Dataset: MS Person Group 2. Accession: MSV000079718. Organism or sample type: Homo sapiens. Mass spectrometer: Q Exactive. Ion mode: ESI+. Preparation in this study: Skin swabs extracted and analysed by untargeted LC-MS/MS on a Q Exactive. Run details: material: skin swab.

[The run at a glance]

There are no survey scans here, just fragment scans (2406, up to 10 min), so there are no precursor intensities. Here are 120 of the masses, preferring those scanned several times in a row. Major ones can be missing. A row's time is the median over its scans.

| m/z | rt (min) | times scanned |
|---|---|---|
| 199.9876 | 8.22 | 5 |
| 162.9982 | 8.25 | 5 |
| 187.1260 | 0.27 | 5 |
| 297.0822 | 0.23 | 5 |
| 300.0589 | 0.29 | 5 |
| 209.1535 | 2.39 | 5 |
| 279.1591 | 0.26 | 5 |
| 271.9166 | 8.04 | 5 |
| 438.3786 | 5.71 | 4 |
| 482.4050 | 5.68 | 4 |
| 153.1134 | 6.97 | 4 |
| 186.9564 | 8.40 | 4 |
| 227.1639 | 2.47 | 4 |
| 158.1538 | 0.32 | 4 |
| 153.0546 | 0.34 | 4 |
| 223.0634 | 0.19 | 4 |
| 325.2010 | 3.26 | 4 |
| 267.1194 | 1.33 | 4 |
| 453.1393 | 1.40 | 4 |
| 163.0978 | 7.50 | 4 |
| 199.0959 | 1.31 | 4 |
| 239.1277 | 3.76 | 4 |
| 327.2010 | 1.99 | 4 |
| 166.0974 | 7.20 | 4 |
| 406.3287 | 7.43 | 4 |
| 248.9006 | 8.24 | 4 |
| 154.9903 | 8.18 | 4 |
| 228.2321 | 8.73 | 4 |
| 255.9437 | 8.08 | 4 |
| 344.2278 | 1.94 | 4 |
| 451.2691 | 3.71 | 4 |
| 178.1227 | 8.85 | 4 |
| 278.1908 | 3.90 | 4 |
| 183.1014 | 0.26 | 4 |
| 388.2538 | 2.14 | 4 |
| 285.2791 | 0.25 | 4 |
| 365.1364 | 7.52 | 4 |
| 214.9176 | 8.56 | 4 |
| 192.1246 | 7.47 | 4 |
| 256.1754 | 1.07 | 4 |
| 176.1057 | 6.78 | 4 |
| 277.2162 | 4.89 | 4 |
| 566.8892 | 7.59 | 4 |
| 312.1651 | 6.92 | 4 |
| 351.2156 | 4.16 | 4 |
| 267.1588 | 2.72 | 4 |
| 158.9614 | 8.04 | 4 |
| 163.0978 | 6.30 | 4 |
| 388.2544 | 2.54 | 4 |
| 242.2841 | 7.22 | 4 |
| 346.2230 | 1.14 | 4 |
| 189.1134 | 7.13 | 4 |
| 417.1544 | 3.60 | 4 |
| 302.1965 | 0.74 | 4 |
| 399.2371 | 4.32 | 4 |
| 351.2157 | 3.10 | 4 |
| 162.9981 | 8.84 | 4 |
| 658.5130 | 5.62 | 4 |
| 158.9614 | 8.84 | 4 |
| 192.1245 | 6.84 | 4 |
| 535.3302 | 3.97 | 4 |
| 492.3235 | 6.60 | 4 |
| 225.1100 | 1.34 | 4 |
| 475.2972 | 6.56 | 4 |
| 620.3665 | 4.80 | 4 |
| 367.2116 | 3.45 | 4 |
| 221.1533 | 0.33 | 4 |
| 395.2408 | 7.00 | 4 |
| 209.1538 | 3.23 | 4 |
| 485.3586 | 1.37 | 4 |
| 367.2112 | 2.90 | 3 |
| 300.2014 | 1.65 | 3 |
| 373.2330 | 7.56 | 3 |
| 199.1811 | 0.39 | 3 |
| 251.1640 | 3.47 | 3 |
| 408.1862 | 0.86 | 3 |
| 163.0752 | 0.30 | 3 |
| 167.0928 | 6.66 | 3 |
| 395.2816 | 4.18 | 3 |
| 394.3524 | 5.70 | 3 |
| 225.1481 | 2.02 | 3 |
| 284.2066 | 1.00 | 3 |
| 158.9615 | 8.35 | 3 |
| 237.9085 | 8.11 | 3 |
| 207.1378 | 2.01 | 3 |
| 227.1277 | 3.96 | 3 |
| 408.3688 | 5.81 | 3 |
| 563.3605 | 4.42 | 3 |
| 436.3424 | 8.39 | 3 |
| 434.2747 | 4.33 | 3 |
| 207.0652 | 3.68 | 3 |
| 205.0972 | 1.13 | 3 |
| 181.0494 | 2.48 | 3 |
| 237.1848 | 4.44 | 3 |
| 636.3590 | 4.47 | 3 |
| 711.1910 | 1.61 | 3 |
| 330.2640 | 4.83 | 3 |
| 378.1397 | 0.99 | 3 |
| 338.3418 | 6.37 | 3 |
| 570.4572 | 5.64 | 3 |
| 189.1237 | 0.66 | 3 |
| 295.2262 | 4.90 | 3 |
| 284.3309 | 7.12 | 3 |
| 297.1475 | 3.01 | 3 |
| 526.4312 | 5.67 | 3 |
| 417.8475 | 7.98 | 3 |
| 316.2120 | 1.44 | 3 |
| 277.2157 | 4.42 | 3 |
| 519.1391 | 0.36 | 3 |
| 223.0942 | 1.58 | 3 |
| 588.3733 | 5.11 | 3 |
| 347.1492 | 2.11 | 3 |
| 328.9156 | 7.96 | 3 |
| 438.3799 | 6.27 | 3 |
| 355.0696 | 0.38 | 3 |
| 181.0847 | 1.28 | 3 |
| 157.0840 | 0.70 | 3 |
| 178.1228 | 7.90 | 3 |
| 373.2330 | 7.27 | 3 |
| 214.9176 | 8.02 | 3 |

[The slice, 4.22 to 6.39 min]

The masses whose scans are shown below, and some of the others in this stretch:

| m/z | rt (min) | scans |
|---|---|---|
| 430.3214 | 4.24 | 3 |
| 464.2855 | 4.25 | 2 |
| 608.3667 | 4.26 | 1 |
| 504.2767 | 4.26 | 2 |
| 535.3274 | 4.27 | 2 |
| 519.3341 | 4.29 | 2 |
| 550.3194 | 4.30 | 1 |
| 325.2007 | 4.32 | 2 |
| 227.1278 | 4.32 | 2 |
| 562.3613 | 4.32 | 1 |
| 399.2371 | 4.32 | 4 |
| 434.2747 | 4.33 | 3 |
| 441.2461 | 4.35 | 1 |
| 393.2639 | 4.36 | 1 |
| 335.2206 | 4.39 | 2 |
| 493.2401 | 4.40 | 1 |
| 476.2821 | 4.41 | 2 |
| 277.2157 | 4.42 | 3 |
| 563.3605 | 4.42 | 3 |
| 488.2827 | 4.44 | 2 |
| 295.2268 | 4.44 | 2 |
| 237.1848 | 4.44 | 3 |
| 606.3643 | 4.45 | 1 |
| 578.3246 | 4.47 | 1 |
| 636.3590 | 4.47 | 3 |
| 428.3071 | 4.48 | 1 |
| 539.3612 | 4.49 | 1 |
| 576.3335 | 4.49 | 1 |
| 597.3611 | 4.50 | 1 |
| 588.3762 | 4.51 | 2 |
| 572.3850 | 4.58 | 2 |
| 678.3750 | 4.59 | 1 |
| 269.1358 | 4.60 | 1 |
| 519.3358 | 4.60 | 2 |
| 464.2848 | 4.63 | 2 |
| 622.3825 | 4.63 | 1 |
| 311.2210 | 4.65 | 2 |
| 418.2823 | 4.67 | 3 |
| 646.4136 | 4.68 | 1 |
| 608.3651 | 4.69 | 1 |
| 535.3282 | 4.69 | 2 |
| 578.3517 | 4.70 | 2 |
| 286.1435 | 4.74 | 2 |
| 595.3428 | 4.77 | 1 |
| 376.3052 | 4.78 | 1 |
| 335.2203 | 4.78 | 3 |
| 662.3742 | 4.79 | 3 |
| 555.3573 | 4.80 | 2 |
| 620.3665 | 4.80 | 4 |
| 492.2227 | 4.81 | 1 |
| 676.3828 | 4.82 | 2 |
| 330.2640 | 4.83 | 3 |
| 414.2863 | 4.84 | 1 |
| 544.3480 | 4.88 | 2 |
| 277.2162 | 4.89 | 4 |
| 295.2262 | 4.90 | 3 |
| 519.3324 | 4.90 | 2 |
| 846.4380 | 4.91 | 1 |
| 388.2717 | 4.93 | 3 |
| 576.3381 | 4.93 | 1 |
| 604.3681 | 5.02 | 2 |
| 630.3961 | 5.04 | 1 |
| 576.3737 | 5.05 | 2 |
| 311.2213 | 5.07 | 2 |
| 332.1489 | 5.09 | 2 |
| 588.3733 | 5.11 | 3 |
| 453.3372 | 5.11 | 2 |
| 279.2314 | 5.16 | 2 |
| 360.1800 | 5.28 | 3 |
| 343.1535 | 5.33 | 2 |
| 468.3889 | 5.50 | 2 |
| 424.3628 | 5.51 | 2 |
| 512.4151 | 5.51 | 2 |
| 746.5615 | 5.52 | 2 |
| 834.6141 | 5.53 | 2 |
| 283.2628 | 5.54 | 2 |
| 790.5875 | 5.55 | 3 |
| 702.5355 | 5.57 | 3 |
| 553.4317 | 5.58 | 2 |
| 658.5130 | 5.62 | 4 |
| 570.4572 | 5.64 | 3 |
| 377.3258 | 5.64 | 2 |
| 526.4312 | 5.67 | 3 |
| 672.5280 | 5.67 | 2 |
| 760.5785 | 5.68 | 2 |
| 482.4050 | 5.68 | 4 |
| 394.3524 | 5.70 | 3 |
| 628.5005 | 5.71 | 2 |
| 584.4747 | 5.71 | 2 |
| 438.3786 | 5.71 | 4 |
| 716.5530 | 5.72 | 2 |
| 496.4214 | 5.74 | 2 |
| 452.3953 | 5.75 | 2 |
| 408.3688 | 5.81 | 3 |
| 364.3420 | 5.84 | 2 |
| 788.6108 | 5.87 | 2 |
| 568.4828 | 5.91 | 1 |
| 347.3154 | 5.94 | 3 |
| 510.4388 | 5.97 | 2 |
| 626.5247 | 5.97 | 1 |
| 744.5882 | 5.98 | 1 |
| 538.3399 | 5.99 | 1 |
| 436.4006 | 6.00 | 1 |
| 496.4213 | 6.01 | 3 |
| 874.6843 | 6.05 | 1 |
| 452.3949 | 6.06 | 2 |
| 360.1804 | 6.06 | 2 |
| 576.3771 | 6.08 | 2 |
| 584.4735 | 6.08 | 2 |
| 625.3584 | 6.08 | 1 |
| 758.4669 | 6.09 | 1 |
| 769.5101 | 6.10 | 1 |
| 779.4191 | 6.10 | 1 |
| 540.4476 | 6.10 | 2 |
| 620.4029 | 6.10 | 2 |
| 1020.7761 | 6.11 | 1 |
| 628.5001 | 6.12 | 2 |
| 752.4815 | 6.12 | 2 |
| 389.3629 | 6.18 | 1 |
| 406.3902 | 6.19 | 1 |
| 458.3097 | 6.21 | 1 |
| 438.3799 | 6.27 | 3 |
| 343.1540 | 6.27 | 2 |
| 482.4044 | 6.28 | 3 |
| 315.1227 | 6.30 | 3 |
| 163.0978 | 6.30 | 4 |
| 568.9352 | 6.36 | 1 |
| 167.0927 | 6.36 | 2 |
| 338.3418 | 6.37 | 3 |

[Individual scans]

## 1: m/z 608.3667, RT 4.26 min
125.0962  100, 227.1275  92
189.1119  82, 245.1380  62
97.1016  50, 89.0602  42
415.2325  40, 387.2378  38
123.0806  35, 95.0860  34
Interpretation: Ion formula probably C29H54NO12+.
Annotated peaks: m/z 89.0602 C4H9O2+; m/z 95.0860 C7H11+; m/z 97.1016 C7H13+; m/z 189.1119 C9H17O4+; m/z 227.1275 C12H19O4+; m/z 245.1380 C12H21O5+; m/z 387.2378 C20H35O7+; m/z 415.2325 C21H35O8+

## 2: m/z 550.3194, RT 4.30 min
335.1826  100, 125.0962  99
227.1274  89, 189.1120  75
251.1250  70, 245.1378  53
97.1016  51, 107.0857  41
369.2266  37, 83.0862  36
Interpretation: By mass alone: 107.0857 C8H11+, 97.1016 C7H13+, 83.0862 C6H11+. No confident formula. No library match.

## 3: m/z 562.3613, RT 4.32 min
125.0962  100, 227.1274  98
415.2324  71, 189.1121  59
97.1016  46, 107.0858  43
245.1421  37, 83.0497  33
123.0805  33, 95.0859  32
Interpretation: By mass alone: 107.0858 C8H11+, 97.1016 C7H13+, 95.0859 C7H11+, 83.0497 C5H7O+. Tentative formulas, best first: C27H53N3O7P+, score 0.40. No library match.

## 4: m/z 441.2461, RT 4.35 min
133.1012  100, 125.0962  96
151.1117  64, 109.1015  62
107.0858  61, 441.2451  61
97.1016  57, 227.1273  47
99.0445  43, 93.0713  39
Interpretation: By mass alone: 151.1117 C10H15O+, 133.1012 C10H13+, 109.1015 C8H13+, 107.0858 C8H11+, 99.0445 C5H7O2+, 97.1016 C7H13+. No confident formula. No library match.

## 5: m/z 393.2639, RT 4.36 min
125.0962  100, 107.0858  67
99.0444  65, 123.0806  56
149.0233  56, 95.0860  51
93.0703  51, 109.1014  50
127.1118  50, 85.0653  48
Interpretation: Ion formula probably C23H37O5+. This scan alone may not settle the call. (p = 0.76).
Annotated peaks: m/z 85.0653 C5H9O+; m/z 93.0703 C7H9+; m/z 95.0860 C7H11+; m/z 99.0444 C5H7O2+; m/z 107.0858 C8H11+; m/z 109.1014 C8H13+; m/z 127.1118 C8H15O+; m/z 149.0233 C8H5O3+

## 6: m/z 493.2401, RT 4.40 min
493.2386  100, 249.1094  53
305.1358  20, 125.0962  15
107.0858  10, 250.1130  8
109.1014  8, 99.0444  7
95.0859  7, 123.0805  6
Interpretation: C24H38NaO9+; most likely C24H38O9 as [M+Na]+. No structure assigned. (p = 0.85).
Annotated peaks: m/z 95.0859 C7H11+; m/z 99.0444 C5H7O2+; m/z 107.0858 C8H11+; m/z 109.1014 C8H13+; m/z 249.1094 C12H18NaO4+; m/z 305.1358 C15H22NaO5+; m/z 493.2386 precursor

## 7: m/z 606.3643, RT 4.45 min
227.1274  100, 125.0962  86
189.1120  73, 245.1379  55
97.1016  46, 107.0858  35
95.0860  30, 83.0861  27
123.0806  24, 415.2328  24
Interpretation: Tentative formulas, best first: C33H52NO9+, score 0.62. If right, neutral C33H48O9, [M+NH4]+. Under C33H52NO9+: fragment formulas: 415.2328 C21H35O8+, 245.1379 C12H21O5+, 227.1274 C12H19O4+, 189.1120 C9H17O4+, 107.0858 C8H11+, 97.1016 C7H13+, 95.0860 C7H11+, 83.0861 C6H11+. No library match.

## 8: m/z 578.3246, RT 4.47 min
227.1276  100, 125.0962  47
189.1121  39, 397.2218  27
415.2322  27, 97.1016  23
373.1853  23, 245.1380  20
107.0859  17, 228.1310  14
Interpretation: By mass alone: 107.0859 C8H11+, 97.1016 C7H13+. No confident formula. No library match.

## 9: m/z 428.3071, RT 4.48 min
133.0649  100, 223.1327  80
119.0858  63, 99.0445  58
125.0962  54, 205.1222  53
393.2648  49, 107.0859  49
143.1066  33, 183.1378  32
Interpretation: By mass alone: 143.1066 C8H15O2+, 119.0858 C9H11+, 107.0859 C8H11+, 99.0445 C5H7O2+. No confident formula. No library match.

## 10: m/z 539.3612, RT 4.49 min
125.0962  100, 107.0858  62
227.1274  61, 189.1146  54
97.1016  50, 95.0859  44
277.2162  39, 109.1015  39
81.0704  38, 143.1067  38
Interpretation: By mass alone: 143.1067 C8H15O2+, 109.1015 C8H13+, 107.0858 C8H11+, 97.1016 C7H13+, 95.0859 C7H11+, 81.0704 C6H9+. No confident formula. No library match.

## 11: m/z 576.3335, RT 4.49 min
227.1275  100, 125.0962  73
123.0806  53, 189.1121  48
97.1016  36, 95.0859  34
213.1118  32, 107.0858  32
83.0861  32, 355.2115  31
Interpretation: By mass alone: 107.0858 C8H11+, 97.1016 C7H13+, 95.0859 C7H11+, 83.0861 C6H11+. No confident formula. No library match.

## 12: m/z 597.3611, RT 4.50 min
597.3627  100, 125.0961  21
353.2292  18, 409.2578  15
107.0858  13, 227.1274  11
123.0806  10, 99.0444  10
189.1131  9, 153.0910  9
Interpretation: Tentative formulas, best first: C36H53O5S+, score 0.60. If right, neutral C36H52O5S, [M+H]+. Under C36H53O5S+: assigned ions: 409.2578 C27H37OS+, 353.2292 C24H33S+, 227.1274 C12H19O4+, 189.1131 C9H17O4+, 153.0910 C9H13O2+, 107.0858 C8H11+, 99.0444 C5H7O2+. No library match.

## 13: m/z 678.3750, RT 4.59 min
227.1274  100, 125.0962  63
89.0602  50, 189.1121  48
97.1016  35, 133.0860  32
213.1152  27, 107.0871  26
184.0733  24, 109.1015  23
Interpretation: By mass alone: 133.0860 C6H13O3+, 109.1015 C8H13+, 97.1016 C7H13+, 89.0602 C4H9O2+. No confident formula. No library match.

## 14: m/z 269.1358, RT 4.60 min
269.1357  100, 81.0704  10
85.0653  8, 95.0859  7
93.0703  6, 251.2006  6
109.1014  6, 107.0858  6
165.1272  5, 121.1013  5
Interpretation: Ion formula probably C12H22NaO5+. (p = 0.56).
Annotated peaks: m/z 81.0704 C6H9+; m/z 85.0653 C5H9O+; m/z 93.0703 C7H9+; m/z 95.0859 C7H11+; m/z 107.0858 C8H11+; m/z 109.1014 C8H13+; m/z 121.1013 C9H13+; m/z 165.1272 C11H17O+; m/z 269.1357 precursor

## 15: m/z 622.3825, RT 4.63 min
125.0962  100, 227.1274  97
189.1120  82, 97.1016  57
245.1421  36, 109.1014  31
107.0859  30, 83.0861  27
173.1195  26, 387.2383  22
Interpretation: Ion formula probably C30H56NO12+. (p = 0.81).
Annotated peaks: m/z 83.0861 C6H11+; m/z 97.1016 C7H13+; m/z 107.0859 C8H11+; m/z 109.1014 C8H13+; m/z 173.1195 C12H15N+•; m/z 189.1120 C9H17O4+; m/z 227.1274 C12H19O4+; m/z 245.1421 C15H19NO2+•; m/z 387.2383 C20H35O7+

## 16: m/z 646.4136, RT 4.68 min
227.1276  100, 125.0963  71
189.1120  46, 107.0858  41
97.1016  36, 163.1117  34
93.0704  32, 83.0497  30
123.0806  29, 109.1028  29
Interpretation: By mass alone: 163.1117 C11H15O+, 107.0858 C8H11+, 97.1016 C7H13+, 93.0704 C7H9+, 83.0497 C5H7O+. Tentative formulas, best first: C33H60NO11+, score 0.12. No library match.

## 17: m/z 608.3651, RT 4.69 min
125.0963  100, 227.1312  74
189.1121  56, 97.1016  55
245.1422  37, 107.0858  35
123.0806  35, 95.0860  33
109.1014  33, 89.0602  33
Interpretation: Ion formula probably C29H54NO12+. This scan alone may not settle the call. (p = 0.89).
Annotated peaks: m/z 89.0602 C4H9O2+; m/z 95.0860 C7H11+; m/z 97.1016 C7H13+; m/z 107.0858 C8H11+; m/z 109.1014 C8H13+; m/z 189.1121 C9H17O4+; m/z 227.1312 C15H17NO+•; m/z 245.1422 C15H19NO2+•

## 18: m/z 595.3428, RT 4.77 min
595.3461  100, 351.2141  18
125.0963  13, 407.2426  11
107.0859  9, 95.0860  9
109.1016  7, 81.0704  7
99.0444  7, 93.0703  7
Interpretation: By mass alone: 109.1016 C8H13+, 107.0859 C8H11+, 99.0444 C5H7O2+, 95.0860 C7H11+, 93.0703 C7H9+, 81.0704 C6H9+. No confident formula. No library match.

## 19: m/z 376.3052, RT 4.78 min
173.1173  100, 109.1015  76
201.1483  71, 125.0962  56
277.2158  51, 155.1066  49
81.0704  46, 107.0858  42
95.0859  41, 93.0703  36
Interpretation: C20H42NO5+; most likely C20H38O5 as [M+NH4]+. No structure assigned. (p = 0.89).
Annotated peaks: m/z 81.0704 C6H9+; m/z 93.0703 C7H9+; m/z 95.0859 C7H11+; m/z 107.0858 C8H11+; m/z 109.1015 C8H13+; m/z 155.1066 C9H15O2+; m/z 173.1173 C9H17O3+; m/z 201.1483 C11H21O3+; m/z 277.2158 C18H29O2+

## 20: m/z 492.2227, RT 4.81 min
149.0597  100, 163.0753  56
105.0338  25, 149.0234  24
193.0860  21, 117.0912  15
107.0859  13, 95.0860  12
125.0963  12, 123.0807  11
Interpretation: C25H34NO9+; most likely C25H30O9 as [M+NH4]+. No structure assigned. (p = 0.87). Class: Benzene and substituted derivatives.
Annotated peaks: m/z 95.0860 C7H11+; m/z 105.0338 C7H5O+; m/z 107.0859 C8H11+; m/z 117.0912 C6H13O2+; m/z 149.0234 C8H5O3+; m/z 149.0597 C9H9O2+; m/z 163.0753 C10H11O2+; m/z 193.0860 C11H13O3+

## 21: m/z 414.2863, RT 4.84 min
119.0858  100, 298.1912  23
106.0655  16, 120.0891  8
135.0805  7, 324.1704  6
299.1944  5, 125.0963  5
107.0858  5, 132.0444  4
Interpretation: Ion formula probably C23H36N5O2+. This ion alone may not settle the call. (p = 0.71).
Annotated peaks: m/z 106.0655 C7H8N+; m/z 107.0858 C8H11+; m/z 119.0858 C9H11+; m/z 298.1912 C18H24N3O+

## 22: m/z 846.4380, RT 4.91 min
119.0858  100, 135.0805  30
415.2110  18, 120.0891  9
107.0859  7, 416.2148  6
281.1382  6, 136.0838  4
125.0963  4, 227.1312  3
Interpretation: By mass alone: 119.0858 C9H11+, 107.0859 C8H11+. No confident formula. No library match.

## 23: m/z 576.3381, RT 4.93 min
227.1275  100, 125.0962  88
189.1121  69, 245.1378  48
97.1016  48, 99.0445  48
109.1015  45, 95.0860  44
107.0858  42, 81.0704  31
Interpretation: Tentative formulas, best first: C28H50NO11+, score 0.71. Under C28H50NO11+: assigned product ions: 245.1378 C12H21O5+, 227.1275 C12H19O4+, 189.1121 C9H17O4+, 109.1015 C8H13+, 107.0858 C8H11+, 99.0445 C5H7O2+, 97.1016 C7H13+, 95.0860 C7H11+, 81.0704 C6H9+. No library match.

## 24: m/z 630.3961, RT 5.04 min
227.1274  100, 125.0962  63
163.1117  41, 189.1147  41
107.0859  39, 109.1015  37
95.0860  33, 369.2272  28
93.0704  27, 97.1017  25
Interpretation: By mass alone: 163.1117 C11H15O+, 109.1015 C8H13+, 107.0859 C8H11+, 97.1017 C7H13+, 95.0860 C7H11+, 93.0704 C7H9+. Tentative formulas, best first: C34H57NNaO8+, score 0.13. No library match.

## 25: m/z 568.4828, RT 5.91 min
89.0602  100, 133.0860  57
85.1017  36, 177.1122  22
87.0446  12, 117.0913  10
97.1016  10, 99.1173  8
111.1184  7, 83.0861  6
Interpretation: By mass alone: 133.0860 C6H13O3+, 117.0913 C6H13O2+, 99.1173 C7H15+, 97.1016 C7H13+, 89.0602 C4H9O2+, 87.0446 C4H7O2+, 85.1017 C6H13+, 83.0861 C6H11+. No confident formula. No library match.

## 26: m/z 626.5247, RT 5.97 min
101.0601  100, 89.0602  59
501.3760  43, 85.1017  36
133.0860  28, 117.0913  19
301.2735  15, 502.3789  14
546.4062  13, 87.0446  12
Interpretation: By mass alone: 133.0860 C6H13O3+, 117.0913 C6H13O2+, 101.0601 C5H9O2+, 89.0602 C4H9O2+, 87.0446 C4H7O2+, 85.1017 C6H13+. No confident formula. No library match.

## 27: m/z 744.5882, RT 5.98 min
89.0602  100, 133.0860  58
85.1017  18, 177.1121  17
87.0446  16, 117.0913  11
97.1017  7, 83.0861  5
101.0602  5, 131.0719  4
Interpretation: By mass alone: 133.0860 C6H13O3+, 117.0913 C6H13O2+, 101.0602 C5H9O2+, 97.1017 C7H13+, 89.0602 C4H9O2+, 87.0446 C4H7O2+, 85.1017 C6H13+, 83.0861 C6H11+. No confident formula. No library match.

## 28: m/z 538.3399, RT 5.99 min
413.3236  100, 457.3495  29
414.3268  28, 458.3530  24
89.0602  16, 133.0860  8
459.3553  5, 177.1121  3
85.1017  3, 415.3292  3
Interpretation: By mass alone: 133.0860 C6H13O3+, 89.0602 C4H9O2+. No confident formula. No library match.

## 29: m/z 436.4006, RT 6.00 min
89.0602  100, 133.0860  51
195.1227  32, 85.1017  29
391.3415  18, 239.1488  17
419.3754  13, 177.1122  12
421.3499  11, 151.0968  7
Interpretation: Tentatively 2-[2-[2-(2-hexadecoxyethoxy)ethoxy]ethoxy]ethanol, CCCCCCCCCCCCCCCCOCCOCCOCCOCCO or a related isomer (C24H50O5, [M+NH4]+). (p = 0.51).
Annotated peaks: m/z 85.1017 C6H13+; m/z 151.0968 C6H15O4+; m/z 195.1227 C8H19O5+; m/z 391.3415 C22H47O5+ (loss of C2H7N)

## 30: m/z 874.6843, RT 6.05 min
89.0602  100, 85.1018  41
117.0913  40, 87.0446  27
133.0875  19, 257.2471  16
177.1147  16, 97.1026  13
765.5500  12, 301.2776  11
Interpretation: C45H96NO14+; most likely C45H92O14 as [M+NH4]+. No structure assigned. (p = 0.71).
Annotated peaks: m/z 85.1018 C6H13+; m/z 87.0446 C4H7O2+; m/z 89.0602 C4H9O2+; m/z 117.0913 C6H13O2+; m/z 177.1147 C11H15NO+•; m/z 257.2471 C16H33O2+; m/z 301.2776 C21H35N+•

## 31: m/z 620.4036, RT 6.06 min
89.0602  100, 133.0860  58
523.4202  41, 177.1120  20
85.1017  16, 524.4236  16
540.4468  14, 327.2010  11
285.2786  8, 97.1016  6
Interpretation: [M+NH4]+ of C28H58O11S; probably CCCCCCCCCCCCCCOCCOCCOCCOCCOCCOCCOCCOS(=O)(=O)O or a near isomer. (p = 0.71). Class: Organic sulfuric acids and derivatives.
Annotated peaks: m/z 85.1017 C6H13+; m/z 89.0602 C4H9O2+; m/z 97.1016 C7H13+; m/z 133.0860 C6H13O3+; m/z 177.1120 C8H17O4+; m/z 285.2786 C18H37O2+; m/z 327.2010 C14H31O8+; m/z 523.4202 C28H59O8+ (loss of H3NO3S)

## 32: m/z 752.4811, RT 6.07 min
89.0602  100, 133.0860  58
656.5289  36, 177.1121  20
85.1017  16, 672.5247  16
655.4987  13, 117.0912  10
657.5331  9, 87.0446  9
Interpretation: Tentatively CCCCCCCCCCCCCCOCCOCCOCCOCCOCCOCCOCCOCCOCCOCCOS(=O)(=O)O or a related isomer (C34H70O14S, [M+NH4]+). (p = 0.55).
Annotated peaks: m/z 85.1017 C6H13+; m/z 87.0446 C4H7O2+; m/z 89.0602 C4H9O2+; m/z 117.0912 C6H13O2+; m/z 133.0860 C6H13O3+; m/z 177.1121 C8H17O4+; m/z 655.4987 C34H71O11+ (loss of H3NO3S)

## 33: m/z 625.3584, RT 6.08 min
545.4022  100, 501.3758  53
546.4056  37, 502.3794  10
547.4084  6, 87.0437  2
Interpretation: Appears at about the same time as scan 31, and together they fit one molecule, C28H58O11S, as [M+NH4]+ there and [M+Na]+ here. Tentatively CCCCCCCCCCCCCCOCCOCCOCCOCCOCCOCCOCCOS(=O)(=O)O or a related isomer (C28H58O11S, [M+Na]+). (p = 0.68). Class: Organic sulfuric acids and derivatives.
Annotated peaks: m/z 501.3758 C26H54NaO7+; m/z 545.4022 C28H58NaO8+ (loss of SO3)

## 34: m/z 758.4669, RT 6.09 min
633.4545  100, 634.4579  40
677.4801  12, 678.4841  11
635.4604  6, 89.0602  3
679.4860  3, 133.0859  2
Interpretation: Tentative formulas, best first: C43H70NO6P2+, score 0.09. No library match.

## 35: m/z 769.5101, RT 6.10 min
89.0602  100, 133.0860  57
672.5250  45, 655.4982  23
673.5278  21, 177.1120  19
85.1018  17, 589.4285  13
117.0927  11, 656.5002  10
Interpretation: By mass alone: 133.0860 C6H13O3+, 89.0602 C4H9O2+, 85.1018 C6H13+. No confident formula. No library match.

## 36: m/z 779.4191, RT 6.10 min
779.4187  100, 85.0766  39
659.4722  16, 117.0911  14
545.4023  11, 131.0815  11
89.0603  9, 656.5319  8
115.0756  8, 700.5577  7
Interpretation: Appears at about the same time as scan 32, and the two masses fit one molecule, C34H70O14S, as [M+NH4]+ there and [M+2Na-H]+ here. Going by this scan only: By mass alone: 131.0815 C5H11N2O2+, 117.0911 C6H13O2+, 115.0756 C6H11O2+, 89.0603 C4H9O2+, 85.0766 C4H9N2+. No confident formula. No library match.

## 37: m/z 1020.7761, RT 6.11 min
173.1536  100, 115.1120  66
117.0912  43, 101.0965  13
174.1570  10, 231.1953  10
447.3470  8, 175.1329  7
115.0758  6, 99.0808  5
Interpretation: Ion formula probably C52H110NO17+. (p = 0.64).
Structure candidates for C52H106O17 [M+NH4]+, most likely first: CCCCOCC(C)OCC(C)OCC(C)OCC(C)OCC(C)OCC(C)OCC(C)OCC(C)OCC(C)OCC(C)OCC(C)OCC(C)OCC(C)OCC(C)OCC(C)OCC(C)O 48%; something else 52%
Annotated peaks: m/z 99.0808 C6H11O+; m/z 101.0965 C6H13O+; m/z 115.0758 C6H11O2+; m/z 115.1120 C7H15O+; m/z 117.0912 C6H13O2+; m/z 173.1536 C10H21O2+; m/z 175.1329 C9H19O3+; m/z 231.1953 C13H27O3+; m/z 447.3470 C28H47O4+

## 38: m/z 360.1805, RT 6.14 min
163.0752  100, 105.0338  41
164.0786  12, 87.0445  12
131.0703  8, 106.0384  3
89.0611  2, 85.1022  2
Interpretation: [M+NH4]+ of C20H22O5; probably Di(propylene glycol) dibenzoate, CC(COCC(C)OC(=O)c1ccccc1)OC(=O)c1ccccc1 or a near isomer. (p = 0.82). Class: Benzene and substituted derivatives.
Structure candidates for C20H22O5 [M+NH4]+, most likely first: Di(propylene glycol) dibenzoate, CC(COCC(C)OC(=O)c1ccccc1)OC(=O)c1ccccc1 31%; 2-(2-benzoyloxypropoxy)propyl benzoate, CC(COC(=O)c1ccccc1)OCC(C)OC(=O)c1ccccc1 14%; 2-(1-benzoyloxypropan-2-yloxy)propyl benzoate, CC(COC(=O)c1ccccc1)OC(C)COC(=O)c1ccccc1 6%; 3-(3-benzoyloxypropoxy)propyl benzoate, O=C(OCCCOCCCOC(=O)c1ccccc1)c1ccccc1 4%; something else 45%
Annotated peaks: m/z 87.0445 C4H7O2+; m/z 105.0338 C7H5O+; m/z 131.0703 C6H11O3+; m/z 163.0752 C10H11O2+

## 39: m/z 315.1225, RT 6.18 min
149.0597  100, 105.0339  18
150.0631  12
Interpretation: [M+H]+ of C18H18O5; probably Diethylene glycol dibenzoate, O=C(OCCOCCOC(=O)c1ccccc1)c1ccccc1 or a near isomer. (p = 0.89).
Structure candidates for C18H18O5 [M+H]+, most likely first: Diethylene glycol dibenzoate, O=C(OCCOCCOC(=O)c1ccccc1)c1ccccc1 42%; something else 58%
Annotated peaks: m/z 105.0339 C7H5O+; m/z 149.0597 C9H9O2+

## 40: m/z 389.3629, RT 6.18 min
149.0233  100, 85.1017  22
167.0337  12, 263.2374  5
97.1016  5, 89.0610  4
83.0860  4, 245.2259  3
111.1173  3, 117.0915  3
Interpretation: C23H49O4+; most likely C23H48O4 as [M+H]+. No structure assigned.

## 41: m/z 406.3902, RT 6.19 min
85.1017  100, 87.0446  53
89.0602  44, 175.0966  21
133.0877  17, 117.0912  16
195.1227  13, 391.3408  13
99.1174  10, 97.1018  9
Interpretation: Comes out with scan 40, and the two masses fit one molecule, C23H48O4, as [M+H]+ there and [M+NH4]+ here. From this scan alone: By mass alone: 117.0912 C6H13O2+, 99.1174 C7H15+, 97.1018 C7H13+, 89.0602 C4H9O2+, 87.0446 C4H7O2+, 85.1017 C6H13+. No confident formula. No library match.

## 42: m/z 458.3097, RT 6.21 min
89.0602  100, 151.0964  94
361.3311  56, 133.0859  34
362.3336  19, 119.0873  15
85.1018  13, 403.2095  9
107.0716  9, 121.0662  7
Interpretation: By mass alone: 133.0859 C6H13O3+, 89.0602 C4H9O2+, 85.1018 C6H13+. No confident formula. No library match.

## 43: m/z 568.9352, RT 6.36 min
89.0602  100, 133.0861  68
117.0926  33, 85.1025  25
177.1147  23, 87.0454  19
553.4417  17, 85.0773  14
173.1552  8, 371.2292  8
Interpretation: By mass alone: 133.0861 C6H13O3+, 89.0602 C4H9O2+. No confident formula. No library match.

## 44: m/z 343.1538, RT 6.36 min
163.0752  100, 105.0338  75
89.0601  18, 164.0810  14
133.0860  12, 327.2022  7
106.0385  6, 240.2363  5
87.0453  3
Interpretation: [M+H]+ of C20H22O5; best candidate, uncertain: Di(propylene glycol) dibenzoate, CC(COCC(C)OC(=O)c1ccccc1)OC(=O)c1ccccc1. (p = 0.60). Class: Benzene and substituted derivatives.
Structure candidates for C20H22O5 [M+H]+, most likely first: Di(propylene glycol) dibenzoate, CC(COCC(C)OC(=O)c1ccccc1)OC(=O)c1ccccc1 60%; 2-(2-benzoyloxypropoxy)propyl benzoate, CC(COC(=O)c1ccccc1)OCC(C)OC(=O)c1ccccc1 11%; 3-(3-benzoyloxypropoxy)propyl benzoate, O=C(OCCCOCCCOC(=O)c1ccccc1)c1ccccc1 10%; 2-(1-benzoyloxypropan-2-yloxy)propyl benzoate, CC(COC(=O)c1ccccc1)OC(C)COC(=O)c1ccccc1 9%; something else 10%
Annotated peaks: m/z 105.0338 C7H5O+; m/z 163.0752 C10H11O2+

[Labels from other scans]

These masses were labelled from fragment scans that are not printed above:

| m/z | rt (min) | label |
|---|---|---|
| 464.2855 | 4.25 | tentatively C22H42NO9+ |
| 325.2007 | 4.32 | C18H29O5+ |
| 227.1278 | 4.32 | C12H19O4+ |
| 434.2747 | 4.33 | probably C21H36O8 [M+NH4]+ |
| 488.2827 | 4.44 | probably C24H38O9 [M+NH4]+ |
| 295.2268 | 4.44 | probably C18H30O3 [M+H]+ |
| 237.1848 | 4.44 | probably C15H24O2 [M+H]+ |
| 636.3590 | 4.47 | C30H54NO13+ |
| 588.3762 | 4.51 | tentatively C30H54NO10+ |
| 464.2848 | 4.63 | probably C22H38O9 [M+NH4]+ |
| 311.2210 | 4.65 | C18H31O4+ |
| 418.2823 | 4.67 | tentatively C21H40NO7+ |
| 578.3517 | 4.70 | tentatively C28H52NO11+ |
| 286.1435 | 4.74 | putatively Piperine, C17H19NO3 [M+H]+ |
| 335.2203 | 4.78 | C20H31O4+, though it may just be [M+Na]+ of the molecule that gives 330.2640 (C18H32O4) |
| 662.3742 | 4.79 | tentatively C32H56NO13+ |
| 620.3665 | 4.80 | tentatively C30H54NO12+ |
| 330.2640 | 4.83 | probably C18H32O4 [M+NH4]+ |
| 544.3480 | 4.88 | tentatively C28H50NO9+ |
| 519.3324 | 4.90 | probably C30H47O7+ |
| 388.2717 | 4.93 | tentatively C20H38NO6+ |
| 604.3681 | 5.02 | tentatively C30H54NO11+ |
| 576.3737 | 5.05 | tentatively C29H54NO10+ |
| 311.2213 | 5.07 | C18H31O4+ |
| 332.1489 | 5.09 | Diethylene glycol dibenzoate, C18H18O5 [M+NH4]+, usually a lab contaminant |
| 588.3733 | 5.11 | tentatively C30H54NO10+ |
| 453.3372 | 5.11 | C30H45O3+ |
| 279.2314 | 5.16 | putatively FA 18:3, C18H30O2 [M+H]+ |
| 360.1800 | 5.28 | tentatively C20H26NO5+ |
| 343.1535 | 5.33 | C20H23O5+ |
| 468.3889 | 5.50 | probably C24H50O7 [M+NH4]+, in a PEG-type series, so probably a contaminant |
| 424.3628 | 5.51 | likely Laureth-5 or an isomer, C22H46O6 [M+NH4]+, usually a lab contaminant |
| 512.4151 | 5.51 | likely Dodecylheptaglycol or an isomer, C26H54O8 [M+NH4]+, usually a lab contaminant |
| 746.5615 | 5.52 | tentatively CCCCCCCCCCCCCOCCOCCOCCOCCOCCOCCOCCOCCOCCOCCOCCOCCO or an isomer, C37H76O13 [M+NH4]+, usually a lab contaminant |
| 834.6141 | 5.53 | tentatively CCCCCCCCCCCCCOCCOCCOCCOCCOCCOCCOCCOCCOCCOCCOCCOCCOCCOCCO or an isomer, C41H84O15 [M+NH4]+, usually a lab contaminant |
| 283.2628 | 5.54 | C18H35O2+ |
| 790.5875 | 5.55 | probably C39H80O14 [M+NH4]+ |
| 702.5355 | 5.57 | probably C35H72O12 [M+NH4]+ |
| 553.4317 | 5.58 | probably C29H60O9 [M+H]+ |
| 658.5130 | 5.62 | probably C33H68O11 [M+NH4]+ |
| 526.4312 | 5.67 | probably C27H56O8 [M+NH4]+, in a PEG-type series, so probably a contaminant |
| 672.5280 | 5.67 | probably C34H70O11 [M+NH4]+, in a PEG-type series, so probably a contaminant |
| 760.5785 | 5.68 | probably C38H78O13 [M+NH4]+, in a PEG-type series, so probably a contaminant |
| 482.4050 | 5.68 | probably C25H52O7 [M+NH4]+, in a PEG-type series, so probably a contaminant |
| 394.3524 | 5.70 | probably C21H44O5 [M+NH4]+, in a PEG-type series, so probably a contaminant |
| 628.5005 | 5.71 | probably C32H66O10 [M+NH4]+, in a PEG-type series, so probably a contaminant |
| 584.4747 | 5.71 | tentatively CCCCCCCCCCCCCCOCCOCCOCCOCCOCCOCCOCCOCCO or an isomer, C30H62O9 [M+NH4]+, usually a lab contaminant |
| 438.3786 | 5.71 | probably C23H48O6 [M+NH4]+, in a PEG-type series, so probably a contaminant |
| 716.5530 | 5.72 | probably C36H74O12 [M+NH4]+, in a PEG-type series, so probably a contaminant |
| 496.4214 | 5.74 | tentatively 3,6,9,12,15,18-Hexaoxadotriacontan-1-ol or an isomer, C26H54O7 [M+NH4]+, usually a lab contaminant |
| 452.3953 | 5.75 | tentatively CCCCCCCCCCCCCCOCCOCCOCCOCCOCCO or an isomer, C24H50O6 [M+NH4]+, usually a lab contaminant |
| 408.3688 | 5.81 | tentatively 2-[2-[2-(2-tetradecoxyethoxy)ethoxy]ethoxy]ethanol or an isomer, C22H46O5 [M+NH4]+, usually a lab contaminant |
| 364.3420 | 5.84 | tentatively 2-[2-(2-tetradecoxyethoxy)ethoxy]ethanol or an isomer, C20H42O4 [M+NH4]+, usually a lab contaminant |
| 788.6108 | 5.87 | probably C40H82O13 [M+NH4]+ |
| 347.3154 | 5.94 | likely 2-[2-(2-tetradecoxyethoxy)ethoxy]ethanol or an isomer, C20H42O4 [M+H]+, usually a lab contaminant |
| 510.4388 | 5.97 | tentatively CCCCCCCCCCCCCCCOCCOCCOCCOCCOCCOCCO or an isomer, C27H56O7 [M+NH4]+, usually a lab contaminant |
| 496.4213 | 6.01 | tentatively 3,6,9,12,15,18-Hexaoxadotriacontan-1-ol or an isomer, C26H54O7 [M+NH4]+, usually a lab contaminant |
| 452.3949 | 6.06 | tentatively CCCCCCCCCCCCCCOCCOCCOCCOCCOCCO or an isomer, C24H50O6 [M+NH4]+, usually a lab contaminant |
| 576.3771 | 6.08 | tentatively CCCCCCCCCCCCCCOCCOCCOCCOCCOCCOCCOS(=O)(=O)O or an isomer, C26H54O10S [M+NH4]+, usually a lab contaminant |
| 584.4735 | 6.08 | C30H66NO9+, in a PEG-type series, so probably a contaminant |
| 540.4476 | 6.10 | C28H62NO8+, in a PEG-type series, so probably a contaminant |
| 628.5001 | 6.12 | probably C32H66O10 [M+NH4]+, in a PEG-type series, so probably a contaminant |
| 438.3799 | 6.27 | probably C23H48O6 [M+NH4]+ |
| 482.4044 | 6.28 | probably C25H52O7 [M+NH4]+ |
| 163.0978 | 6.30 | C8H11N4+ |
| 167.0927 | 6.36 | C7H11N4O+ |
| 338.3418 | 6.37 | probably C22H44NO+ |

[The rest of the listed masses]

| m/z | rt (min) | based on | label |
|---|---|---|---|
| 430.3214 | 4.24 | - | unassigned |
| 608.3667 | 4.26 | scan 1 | tentatively C29H54NO12+ |
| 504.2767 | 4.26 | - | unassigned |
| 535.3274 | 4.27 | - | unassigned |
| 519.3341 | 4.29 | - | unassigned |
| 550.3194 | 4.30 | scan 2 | unassigned |
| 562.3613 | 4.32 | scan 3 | unassigned |
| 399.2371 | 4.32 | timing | probably [M+H-H2O]+ of the molecule that gives 434.2747 (C21H36O8) |
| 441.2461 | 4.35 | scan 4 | unassigned |
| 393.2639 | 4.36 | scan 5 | tentatively C23H37O5+ |
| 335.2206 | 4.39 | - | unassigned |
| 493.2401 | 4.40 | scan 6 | probably C24H38O9 [M+Na]+ |
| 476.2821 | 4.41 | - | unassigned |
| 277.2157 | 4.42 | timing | probably [M+H-H2O]+ of the molecule that gives 295.2268 (C18H30O3) |
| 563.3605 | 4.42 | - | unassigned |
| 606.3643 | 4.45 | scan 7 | unassigned |
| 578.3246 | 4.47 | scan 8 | unassigned |
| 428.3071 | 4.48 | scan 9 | unassigned |
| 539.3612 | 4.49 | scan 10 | unassigned |
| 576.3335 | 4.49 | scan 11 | unassigned |
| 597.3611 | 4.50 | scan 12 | unassigned |
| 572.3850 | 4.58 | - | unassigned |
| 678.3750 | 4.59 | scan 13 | unassigned |
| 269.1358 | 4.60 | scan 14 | tentatively C12H22NaO5+ |
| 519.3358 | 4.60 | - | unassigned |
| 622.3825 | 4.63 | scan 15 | tentatively C30H56NO12+ |
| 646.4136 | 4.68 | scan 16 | unassigned |
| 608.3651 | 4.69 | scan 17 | tentatively C29H54NO12+ |
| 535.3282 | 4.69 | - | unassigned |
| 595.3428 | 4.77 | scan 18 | unassigned |
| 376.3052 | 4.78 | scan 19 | probably C20H38O5 [M+NH4]+ |
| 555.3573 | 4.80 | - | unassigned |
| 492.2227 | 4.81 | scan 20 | probably C25H30O9 [M+NH4]+ |
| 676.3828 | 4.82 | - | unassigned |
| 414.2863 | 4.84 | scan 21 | tentatively C23H36N5O2+ |
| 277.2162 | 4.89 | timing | probably [M+H-2H2O]+ of the molecule that gives 330.2640 (C18H32O4) |
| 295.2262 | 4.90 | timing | probably [M+H-H2O]+ of the molecule that gives 330.2640 (C18H32O4) |
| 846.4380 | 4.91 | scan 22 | unassigned |
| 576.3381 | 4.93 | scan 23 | unassigned |
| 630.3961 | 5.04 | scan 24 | unassigned |
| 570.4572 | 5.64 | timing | probably [M+NH4]+ of the molecule that gives 553.4317 (C29H60O9) |
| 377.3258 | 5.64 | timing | probably [M+H]+ of the molecule that gives 394.3524 (C21H44O5), in a PEG-type series, so probably a contaminant |
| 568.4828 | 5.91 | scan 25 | unassigned |
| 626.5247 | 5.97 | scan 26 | unassigned |
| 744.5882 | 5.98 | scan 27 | unassigned |
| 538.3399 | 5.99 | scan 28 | unassigned |
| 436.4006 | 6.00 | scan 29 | tentatively 2-[2-[2-(2-hexadecoxyethoxy)ethoxy]ethoxy]ethanol or an isomer, C24H50O5 [M+NH4]+, usually a lab contaminant |
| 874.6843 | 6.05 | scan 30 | probably C45H92O14 [M+NH4]+ |
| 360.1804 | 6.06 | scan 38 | likely Di(propylene glycol) dibenzoate or an isomer, C20H22O5 [M+NH4]+, usually a lab contaminant |
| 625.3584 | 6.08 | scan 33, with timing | probably [M+Na]+ of the molecule that gives 620.4029 (C28H58O11S), usually a lab contaminant |
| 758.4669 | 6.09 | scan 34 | unassigned |
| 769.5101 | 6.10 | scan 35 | unassigned |
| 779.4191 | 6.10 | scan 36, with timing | probably [M+2Na-H]+ of the molecule that gives 752.4815 (C34H70O14S), usually a lab contaminant |
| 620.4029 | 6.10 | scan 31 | likely CCCCCCCCCCCCCCOCCOCCOCCOCCOCCOCCOCCOS(=O)(=O)O or an isomer, C28H58O11S [M+NH4]+, usually a lab contaminant |
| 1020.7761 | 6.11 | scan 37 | tentatively C52H110NO17+ |
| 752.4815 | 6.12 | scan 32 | tentatively CCCCCCCCCCCCCCOCCOCCOCCOCCOCCOCCOCCOCCOCCOCCOS(=O)(=O)O or an isomer, C34H70O14S [M+NH4]+, usually a lab contaminant |
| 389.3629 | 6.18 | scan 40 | probably C23H48O4 [M+H]+ |
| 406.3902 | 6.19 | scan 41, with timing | probably [M+NH4]+ of the molecule that gives 389.3629 (C23H48O4) |
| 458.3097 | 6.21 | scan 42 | unassigned |
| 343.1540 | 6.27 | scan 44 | tentatively Di(propylene glycol) dibenzoate, C20H22O5 [M+H]+, usually a lab contaminant |
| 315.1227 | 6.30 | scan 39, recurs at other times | likely Diethylene glycol dibenzoate or an isomer, C18H18O5 [M+H]+, usually a lab contaminant (perhaps background, or a peak's tail) |
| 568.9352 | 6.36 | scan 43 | unassigned |

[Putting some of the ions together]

- At 4.33 min, 2 masses probably come from one molecule, C21H36O8: 434.2747 [M+NH4]+ and 399.2371 [M+H-H2O]+.
- At 4.44 min, 2 masses probably come from one molecule, C18H30O3: 295.2268 [M+H]+ and 277.2157 [M+H-H2O]+.
- At 4.83 min, 3 masses probably come from one molecule, C18H32O4: 330.2640 [M+NH4]+, 295.2262 [M+H-H2O]+ and 277.2162 [M+H-2H2O]+.
- At 5.58 min, 2 masses probably come from one molecule, C29H60O9: 553.4317 [M+H]+ and 570.4572 [M+NH4]+.
- At 5.70 min, 2 masses probably come from one molecule, C21H44O5, in a PEG-type series, so probably a contaminant: 394.3524 [M+NH4]+ and 377.3258 [M+H]+.
- At 6.10 min, 2 masses probably come from one molecule, likely CCCCCCCCCCCCCCOCCOCCOCCOCCOCCOCCOCCOS(=O)(=O)O or an isomer (C28H58O11S), usually a lab contaminant: 620.4029 [M+NH4]+ and 625.3584 [M+Na]+.
- At 6.12 min, 2 masses probably come from one molecule, tentatively CCCCCCCCCCCCCCOCCOCCOCCOCCOCCOCCOCCOCCOCCOCCOS(=O)(=O)O or an isomer (C34H70O14S), usually a lab contaminant: 752.4815 [M+NH4]+ and 779.4191 [M+2Na-H]+.
- At 6.18 min, 2 masses probably come from one molecule, C23H48O4: 389.3629 [M+H]+ and 406.3902 [M+NH4]+.